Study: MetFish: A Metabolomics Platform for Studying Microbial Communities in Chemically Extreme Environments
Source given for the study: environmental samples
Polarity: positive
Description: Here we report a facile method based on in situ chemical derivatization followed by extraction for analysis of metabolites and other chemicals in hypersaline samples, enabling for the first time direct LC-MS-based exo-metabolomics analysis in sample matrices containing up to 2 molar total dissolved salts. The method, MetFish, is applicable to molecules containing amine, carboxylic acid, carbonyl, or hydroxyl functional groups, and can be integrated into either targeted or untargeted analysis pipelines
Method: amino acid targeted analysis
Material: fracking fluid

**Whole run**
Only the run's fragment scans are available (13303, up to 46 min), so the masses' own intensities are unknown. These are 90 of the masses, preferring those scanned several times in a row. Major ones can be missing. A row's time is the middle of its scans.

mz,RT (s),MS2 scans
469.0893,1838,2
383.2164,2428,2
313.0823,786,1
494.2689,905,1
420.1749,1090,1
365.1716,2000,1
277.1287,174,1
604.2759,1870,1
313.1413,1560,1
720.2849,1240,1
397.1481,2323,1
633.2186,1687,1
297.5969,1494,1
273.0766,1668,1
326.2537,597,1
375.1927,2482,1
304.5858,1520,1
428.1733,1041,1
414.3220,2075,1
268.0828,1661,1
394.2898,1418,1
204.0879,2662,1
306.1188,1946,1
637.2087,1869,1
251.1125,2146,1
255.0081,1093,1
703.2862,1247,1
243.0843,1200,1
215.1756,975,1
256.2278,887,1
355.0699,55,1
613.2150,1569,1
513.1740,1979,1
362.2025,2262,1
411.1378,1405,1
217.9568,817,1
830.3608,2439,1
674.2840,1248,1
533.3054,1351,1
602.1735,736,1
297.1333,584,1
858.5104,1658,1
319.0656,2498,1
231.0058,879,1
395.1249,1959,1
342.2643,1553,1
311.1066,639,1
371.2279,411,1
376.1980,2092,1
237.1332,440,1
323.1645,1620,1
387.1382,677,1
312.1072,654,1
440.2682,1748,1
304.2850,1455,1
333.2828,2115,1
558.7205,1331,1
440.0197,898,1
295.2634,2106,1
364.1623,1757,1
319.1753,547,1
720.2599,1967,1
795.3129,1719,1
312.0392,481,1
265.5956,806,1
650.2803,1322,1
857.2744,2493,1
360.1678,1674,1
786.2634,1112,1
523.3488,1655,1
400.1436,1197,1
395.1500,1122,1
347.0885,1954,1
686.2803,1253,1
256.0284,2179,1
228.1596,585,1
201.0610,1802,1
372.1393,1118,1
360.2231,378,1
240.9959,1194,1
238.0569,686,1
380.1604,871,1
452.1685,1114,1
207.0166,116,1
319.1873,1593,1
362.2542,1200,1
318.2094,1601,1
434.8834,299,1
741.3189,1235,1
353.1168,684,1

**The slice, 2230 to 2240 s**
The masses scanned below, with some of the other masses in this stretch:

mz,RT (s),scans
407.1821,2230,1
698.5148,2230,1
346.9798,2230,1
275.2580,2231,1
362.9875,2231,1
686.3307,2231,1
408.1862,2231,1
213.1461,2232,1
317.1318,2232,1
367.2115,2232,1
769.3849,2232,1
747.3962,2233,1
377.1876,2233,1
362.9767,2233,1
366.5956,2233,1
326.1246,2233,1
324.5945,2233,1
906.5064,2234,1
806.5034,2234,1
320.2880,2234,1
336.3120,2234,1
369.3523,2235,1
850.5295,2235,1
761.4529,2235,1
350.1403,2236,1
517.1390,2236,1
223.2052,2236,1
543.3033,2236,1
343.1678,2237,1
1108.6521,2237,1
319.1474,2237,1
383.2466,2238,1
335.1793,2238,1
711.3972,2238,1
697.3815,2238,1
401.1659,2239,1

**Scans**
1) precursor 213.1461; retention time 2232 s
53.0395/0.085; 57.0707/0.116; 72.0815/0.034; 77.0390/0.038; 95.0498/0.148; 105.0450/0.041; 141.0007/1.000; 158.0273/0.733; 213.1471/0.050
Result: Fragments with one fitting formula: 57.0707 C4H9+.

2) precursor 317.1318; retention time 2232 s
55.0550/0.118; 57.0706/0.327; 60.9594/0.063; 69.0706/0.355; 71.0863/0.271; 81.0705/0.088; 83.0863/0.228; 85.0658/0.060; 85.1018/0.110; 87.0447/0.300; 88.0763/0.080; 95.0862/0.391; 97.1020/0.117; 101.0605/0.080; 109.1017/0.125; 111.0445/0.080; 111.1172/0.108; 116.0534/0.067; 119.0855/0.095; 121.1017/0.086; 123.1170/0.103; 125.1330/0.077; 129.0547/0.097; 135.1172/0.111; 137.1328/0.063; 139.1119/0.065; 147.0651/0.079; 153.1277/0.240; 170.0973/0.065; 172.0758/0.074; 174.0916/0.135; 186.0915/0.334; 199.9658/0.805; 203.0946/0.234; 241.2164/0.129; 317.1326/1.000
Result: Fragments with one fitting formula: 137.1328 C10H17+, 135.1172 C10H15+, 125.1330 C9H17+, 123.1170 C9H15+, 121.1017 C9H13+, 119.0855 C9H11+, 111.1172 C8H15+, 111.0445 C6H7O2+, 109.1017 C8H13+, 101.0605 C5H9O2+, 97.1020 C7H13+, 95.0862 C7H11+, 88.0763 C4H10NO+, 87.0447 C4H7O2+, 85.1018 C6H13+, 85.0658 C5H9O+, 83.0863 C6H11+, 81.0705 C6H9+, 71.0863 C5H11+, 69.0706 C5H9+, 57.0706 C4H9+, 55.0550 C4H7+.

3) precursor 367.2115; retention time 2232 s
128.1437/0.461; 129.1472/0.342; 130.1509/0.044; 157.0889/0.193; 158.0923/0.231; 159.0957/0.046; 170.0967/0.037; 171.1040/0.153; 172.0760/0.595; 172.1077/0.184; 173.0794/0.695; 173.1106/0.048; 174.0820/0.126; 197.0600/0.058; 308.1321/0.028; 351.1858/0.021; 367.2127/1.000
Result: Fragments with one fitting formula: 128.1437 C8H18N+.

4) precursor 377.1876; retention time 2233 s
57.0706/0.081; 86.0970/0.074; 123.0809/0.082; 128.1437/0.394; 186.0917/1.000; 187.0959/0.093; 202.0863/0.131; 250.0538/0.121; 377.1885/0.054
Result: Fragments with one fitting formula: 128.1437 C8H18N+, 123.0809 C8H11O+, 86.0970 C5H12N+, 57.0706 C4H9+.

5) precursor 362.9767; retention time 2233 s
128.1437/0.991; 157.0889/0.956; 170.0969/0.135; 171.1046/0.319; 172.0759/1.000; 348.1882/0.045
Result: Fragments with one fitting formula: 128.1437 C8H18N+.

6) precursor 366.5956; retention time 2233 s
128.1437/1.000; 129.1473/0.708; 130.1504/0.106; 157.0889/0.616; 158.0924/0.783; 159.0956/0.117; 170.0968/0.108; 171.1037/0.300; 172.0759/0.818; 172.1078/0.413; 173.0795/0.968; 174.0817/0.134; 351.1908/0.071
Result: Fragments with one fitting formula: 128.1437 C8H18N+.

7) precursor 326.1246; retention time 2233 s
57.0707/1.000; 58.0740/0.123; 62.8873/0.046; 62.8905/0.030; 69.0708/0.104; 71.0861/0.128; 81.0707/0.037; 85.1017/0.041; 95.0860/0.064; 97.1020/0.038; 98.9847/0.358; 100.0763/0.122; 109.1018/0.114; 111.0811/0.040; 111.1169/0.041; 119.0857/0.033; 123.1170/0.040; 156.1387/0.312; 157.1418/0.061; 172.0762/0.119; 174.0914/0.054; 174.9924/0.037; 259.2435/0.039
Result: Fragments with one fitting formula: 109.1018 C8H13+, 100.0763 C5H10NO+, 95.0860 C7H11+, 71.0861 C5H11+, 69.0708 C5H9+, 57.0707 C4H9+.

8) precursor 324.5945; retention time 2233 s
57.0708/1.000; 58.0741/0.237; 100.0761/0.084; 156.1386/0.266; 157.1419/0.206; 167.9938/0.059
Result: Fragments with one fitting formula: 100.0761 C5H10NO+, 57.0708 C4H9+.

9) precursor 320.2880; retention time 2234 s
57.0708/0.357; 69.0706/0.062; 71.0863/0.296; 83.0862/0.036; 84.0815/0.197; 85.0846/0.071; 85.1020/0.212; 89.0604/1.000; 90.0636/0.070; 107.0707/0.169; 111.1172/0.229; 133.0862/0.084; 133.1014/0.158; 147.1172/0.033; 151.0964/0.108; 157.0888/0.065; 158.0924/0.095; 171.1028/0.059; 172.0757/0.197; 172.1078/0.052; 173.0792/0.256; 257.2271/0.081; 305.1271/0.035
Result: Fragments with one fitting formula: 111.1172 C8H15+, 107.0707 C4H11O3+, 89.0604 C4H9O2+, 85.1020 C6H13+, 84.0815 C5H10N+, 71.0863 C5H11+, 69.0706 C5H9+, 57.0708 C4H9+.

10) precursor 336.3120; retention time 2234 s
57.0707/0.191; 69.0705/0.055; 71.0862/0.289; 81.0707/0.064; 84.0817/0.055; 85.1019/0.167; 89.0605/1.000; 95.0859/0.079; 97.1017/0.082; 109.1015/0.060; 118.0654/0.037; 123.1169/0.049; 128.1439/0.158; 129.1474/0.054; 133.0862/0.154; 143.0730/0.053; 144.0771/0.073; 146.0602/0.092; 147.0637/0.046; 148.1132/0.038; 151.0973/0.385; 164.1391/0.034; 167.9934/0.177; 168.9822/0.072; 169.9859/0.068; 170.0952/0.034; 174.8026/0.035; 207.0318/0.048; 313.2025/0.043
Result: Triethylene Glycol Monododecyl Ether, CCCCCCCCCCCCOCCOCCOCCO or a close isomer (C18H38O4, [M+NH4]+). Estimated probability 0.92. Likely class: Organooxygen compounds.
Peak assignments:
- m/z 57.0707 C4H9+
- m/z 69.0705 C5H9+
- m/z 71.0862 C5H11+
- m/z 81.0707 C6H9+
- m/z 85.1019 C6H13+
- m/z 95.0859 C7H11+
- m/z 97.1017 C7H13+
- m/z 109.1015 C8H13+
- m/z 123.1169 C9H15+
- m/z 151.0973 C6H15O4+
Ranked candidates for C18H38O4 [M+NH4]+:
- Triethylene Glycol Monododecyl Ether, CCCCCCCCCCCCOCCOCCOCCO: 37%
- 2-[2-[2-(10-methylundecoxy)ethoxy]ethoxy]ethanol, CC(C)CCCCCCCCCOCCOCCOCCO: 3%
- something else: 60%

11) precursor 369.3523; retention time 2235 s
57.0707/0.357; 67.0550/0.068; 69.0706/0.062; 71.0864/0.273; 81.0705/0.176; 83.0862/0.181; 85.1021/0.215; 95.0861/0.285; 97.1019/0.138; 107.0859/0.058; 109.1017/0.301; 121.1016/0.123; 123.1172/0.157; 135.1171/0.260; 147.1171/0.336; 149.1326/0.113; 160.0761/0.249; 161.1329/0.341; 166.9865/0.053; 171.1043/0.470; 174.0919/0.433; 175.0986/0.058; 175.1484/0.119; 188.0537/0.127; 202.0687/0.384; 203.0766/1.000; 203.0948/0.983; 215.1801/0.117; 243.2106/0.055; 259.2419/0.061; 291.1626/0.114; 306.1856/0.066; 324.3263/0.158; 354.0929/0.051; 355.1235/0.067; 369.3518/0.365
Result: Ion formula probably C27H45+. The call may need more than this one scan.

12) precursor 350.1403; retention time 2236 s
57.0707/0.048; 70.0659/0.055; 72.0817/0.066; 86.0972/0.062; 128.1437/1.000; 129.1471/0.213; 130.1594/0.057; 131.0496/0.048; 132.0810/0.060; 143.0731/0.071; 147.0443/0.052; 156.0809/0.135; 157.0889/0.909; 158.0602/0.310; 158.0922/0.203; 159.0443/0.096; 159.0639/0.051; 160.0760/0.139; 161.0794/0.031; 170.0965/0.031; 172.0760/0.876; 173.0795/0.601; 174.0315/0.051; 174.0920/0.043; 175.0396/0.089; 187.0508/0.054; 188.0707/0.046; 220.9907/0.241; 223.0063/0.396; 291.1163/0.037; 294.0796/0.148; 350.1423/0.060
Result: Mass differences fit C4H8 to 294.0796. Fragments with one fitting formula: 156.0809 C11H10N+, 132.0810 C9H10N+, 130.1594 C8H20N+, 128.1437 C8H18N+, 86.0972 C5H12N+, 72.0817 C4H10N+, 70.0659 C4H8N+.

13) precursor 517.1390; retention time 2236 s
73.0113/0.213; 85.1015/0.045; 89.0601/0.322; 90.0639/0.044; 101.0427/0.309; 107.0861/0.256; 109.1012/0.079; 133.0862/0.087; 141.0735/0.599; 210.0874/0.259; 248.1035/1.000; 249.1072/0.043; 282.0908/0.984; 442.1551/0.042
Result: Fragments with one fitting formula: 109.1012 C8H13+, 107.0861 C8H11+, 89.0601 C4H9O2+.

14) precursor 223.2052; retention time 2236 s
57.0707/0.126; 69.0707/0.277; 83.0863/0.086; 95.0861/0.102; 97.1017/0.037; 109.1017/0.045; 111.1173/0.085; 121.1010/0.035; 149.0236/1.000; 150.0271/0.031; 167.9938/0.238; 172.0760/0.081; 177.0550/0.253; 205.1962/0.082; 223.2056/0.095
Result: Composition C15H27O+; not identified further. Some main peaks are unassigned, so the spectrum may be mixed.

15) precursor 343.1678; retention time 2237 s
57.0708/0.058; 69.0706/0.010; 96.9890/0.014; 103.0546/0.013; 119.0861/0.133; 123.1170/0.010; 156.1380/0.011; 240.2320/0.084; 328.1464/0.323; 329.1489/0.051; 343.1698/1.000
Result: Formula candidates: C17H28O5P+, score 0.57. Assuming C17H28O5P+: peaks explained: 119.0861 C9H11+, 103.0546 C8H7+, 57.0708 C4H9+.

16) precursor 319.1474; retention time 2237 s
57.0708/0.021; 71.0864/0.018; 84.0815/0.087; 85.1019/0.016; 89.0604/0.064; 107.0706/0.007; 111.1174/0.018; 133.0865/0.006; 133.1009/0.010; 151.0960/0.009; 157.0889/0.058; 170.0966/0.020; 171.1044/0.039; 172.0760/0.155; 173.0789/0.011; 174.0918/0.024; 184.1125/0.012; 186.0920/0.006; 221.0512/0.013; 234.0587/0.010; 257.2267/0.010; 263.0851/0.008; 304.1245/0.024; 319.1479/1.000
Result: Likely N,N-dimethyl-5-piperidin-1-ylsulfonylnaphthalen-1-amine, CN(C)c1cccc2c(S(=O)(=O)N3CCCCC3)cccc12 (C17H22N2O2S, [M+H]+). Estimated probability 0.71.
Peak assignments:
- m/z 57.0708 C4H9+
- m/z 71.0864 C5H11+
- m/z 84.0815 C5H10N+ tetrahydropyridinium (piperidine type)
- m/z 85.1019 C6H13+
- m/z 111.1174 C8H15+
- m/z 157.0889 C11H11N+•
- m/z 172.0760 C11H10NO+
- m/z 184.1125 C13H14N+
- m/z 186.0920 C12H12NO+
- m/z 234.0587 C12H12NO2S+ (C5H11N lost)
- m/z 263.0851 C13H15N2O2S+ (C4H8 lost)
- m/z 304.1245 C16H20N2O2S+•
- m/z 319.1479 C17H23N2O2S+ (precursor)
Ranked candidates for C17H22N2O2S [M+H]+:
- N,N-dimethyl-5-piperidin-1-ylsulfonylnaphthalen-1-amine, CN(C)c1cccc2c(S(=O)(=O)N3CCCCC3)cccc12: 71%
- something else: 29%

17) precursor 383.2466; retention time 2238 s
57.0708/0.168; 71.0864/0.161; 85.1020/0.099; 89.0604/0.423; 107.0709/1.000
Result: Tentatively 2-(2-tetradecoxyethoxy)ethyl hydrogen sulfate, CCCCCCCCCCCCCCOCCOCCOS(=O)(=O)O or a related isomer (C18H38O6S, [M+H]+). Estimated probability 0.51.
Peak assignments:
- m/z 57.0708 C4H9+
- m/z 71.0864 C5H11+
- m/z 85.1020 C6H13+
- m/z 89.0604 C4H9O2+
- m/z 107.0709 C4H11O3+
Ranked candidates for C18H38O6S [M+H]+:
- 2-(2-tetradecoxyethoxy)ethyl hydrogen sulfate, CCCCCCCCCCCCCCOCCOCCOS(=O)(=O)O: 38%
- something else: 62%

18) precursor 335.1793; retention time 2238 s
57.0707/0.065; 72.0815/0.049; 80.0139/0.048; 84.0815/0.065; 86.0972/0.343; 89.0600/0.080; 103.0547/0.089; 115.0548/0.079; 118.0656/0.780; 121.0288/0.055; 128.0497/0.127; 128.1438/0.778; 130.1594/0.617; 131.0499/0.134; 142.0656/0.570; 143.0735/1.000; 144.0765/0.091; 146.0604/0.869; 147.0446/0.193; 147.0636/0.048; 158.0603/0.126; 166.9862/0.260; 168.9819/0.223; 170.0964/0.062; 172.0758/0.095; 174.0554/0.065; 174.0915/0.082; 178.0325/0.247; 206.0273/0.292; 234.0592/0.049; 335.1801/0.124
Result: Tentatively 6-amino-N,N-dibutylnaphthalene-1-sulfonamide, CCCCN(CCCC)S(=O)(=O)c1cccc2cc(N)ccc12 or a related isomer (C18H26N2O2S, [M+H]+). Estimated probability 0.50.
Peak assignments:
- m/z 57.0707 C4H9+
- m/z 72.0815 C4H10N+
- m/z 80.0139 C4H2NO+
- m/z 84.0815 C5H10N+
- m/z 86.0972 C5H12N+
- m/z 103.0547 C8H7+
- m/z 115.0548 C9H7+
- m/z 118.0656 C8H8N+
- m/z 121.0288 C7H5O2+
- m/z 128.0497 C9H6N+
- m/z 128.1438 C8H18N+
- m/z 130.1594 C8H20N+
- m/z 131.0499 C9H7O+
- m/z 142.0656 C10H8N+
- m/z 143.0735 C10H9N+•
- m/z 146.0604 C9H8NO+
- m/z 147.0446 C9H7O2+
- m/z 158.0603 C10H8NO+
- m/z 172.0758 C11H10NO+
- m/z 174.0554 C10H8NO2+
- m/z 178.0325 C9H8NOS+
- m/z 206.0273 C10H8NO2S+
- m/z 234.0592 C12H12NO2S+
- m/z 335.1801 C18H27N2O2S+ (precursor)

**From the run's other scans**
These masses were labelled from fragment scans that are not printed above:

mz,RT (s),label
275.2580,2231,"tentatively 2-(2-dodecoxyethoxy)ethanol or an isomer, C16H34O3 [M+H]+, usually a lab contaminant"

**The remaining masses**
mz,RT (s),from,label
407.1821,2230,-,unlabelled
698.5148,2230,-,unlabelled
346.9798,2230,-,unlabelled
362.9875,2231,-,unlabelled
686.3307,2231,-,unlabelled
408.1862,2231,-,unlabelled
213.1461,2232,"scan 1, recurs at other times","unlabelled (perhaps background, or a peak's tail)"
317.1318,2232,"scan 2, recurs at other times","unlabelled (perhaps background, or a peak's tail)"
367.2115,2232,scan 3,unlabelled
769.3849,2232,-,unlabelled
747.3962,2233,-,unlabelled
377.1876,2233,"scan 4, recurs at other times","unlabelled (perhaps background, or a peak's tail)"
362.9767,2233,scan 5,unlabelled
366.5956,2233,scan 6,unlabelled
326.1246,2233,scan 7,unlabelled
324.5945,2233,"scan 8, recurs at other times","unlabelled (perhaps background, or a peak's tail)"
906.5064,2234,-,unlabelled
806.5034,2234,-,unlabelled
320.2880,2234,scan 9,unlabelled
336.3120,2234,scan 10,"Triethylene Glycol Monododecyl Ether or an isomer, C18H38O4 [M+NH4]+, usually a lab contaminant"
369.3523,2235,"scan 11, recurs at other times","tentatively C27H45+ (perhaps background, or a peak's tail)"
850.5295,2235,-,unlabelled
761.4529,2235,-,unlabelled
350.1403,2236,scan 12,unlabelled
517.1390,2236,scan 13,unlabelled
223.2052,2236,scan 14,probably C15H27O+ (the spectrum may be mixed)
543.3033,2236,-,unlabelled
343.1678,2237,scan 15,unlabelled
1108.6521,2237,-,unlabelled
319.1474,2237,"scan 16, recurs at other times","likely N,N-dimethyl-5-piperidin-1-ylsulfonylnaphthalen-1-amine, C17H22N2O2S [M+H]+ (perhaps background, or a peak's tail)"
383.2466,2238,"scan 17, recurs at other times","tentatively 2-(2-tetradecoxyethoxy)ethyl hydrogen sulfate or an isomer, C18H38O6S [M+H]+, usually a lab contaminant (perhaps background, or a peak's tail)"
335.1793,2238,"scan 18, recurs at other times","tentatively 6-amino-N,N-dibutylnaphthalene-1-sulfonamide or an isomer, C18H26N2O2S [M+H]+ (perhaps background, or a peak's tail)"
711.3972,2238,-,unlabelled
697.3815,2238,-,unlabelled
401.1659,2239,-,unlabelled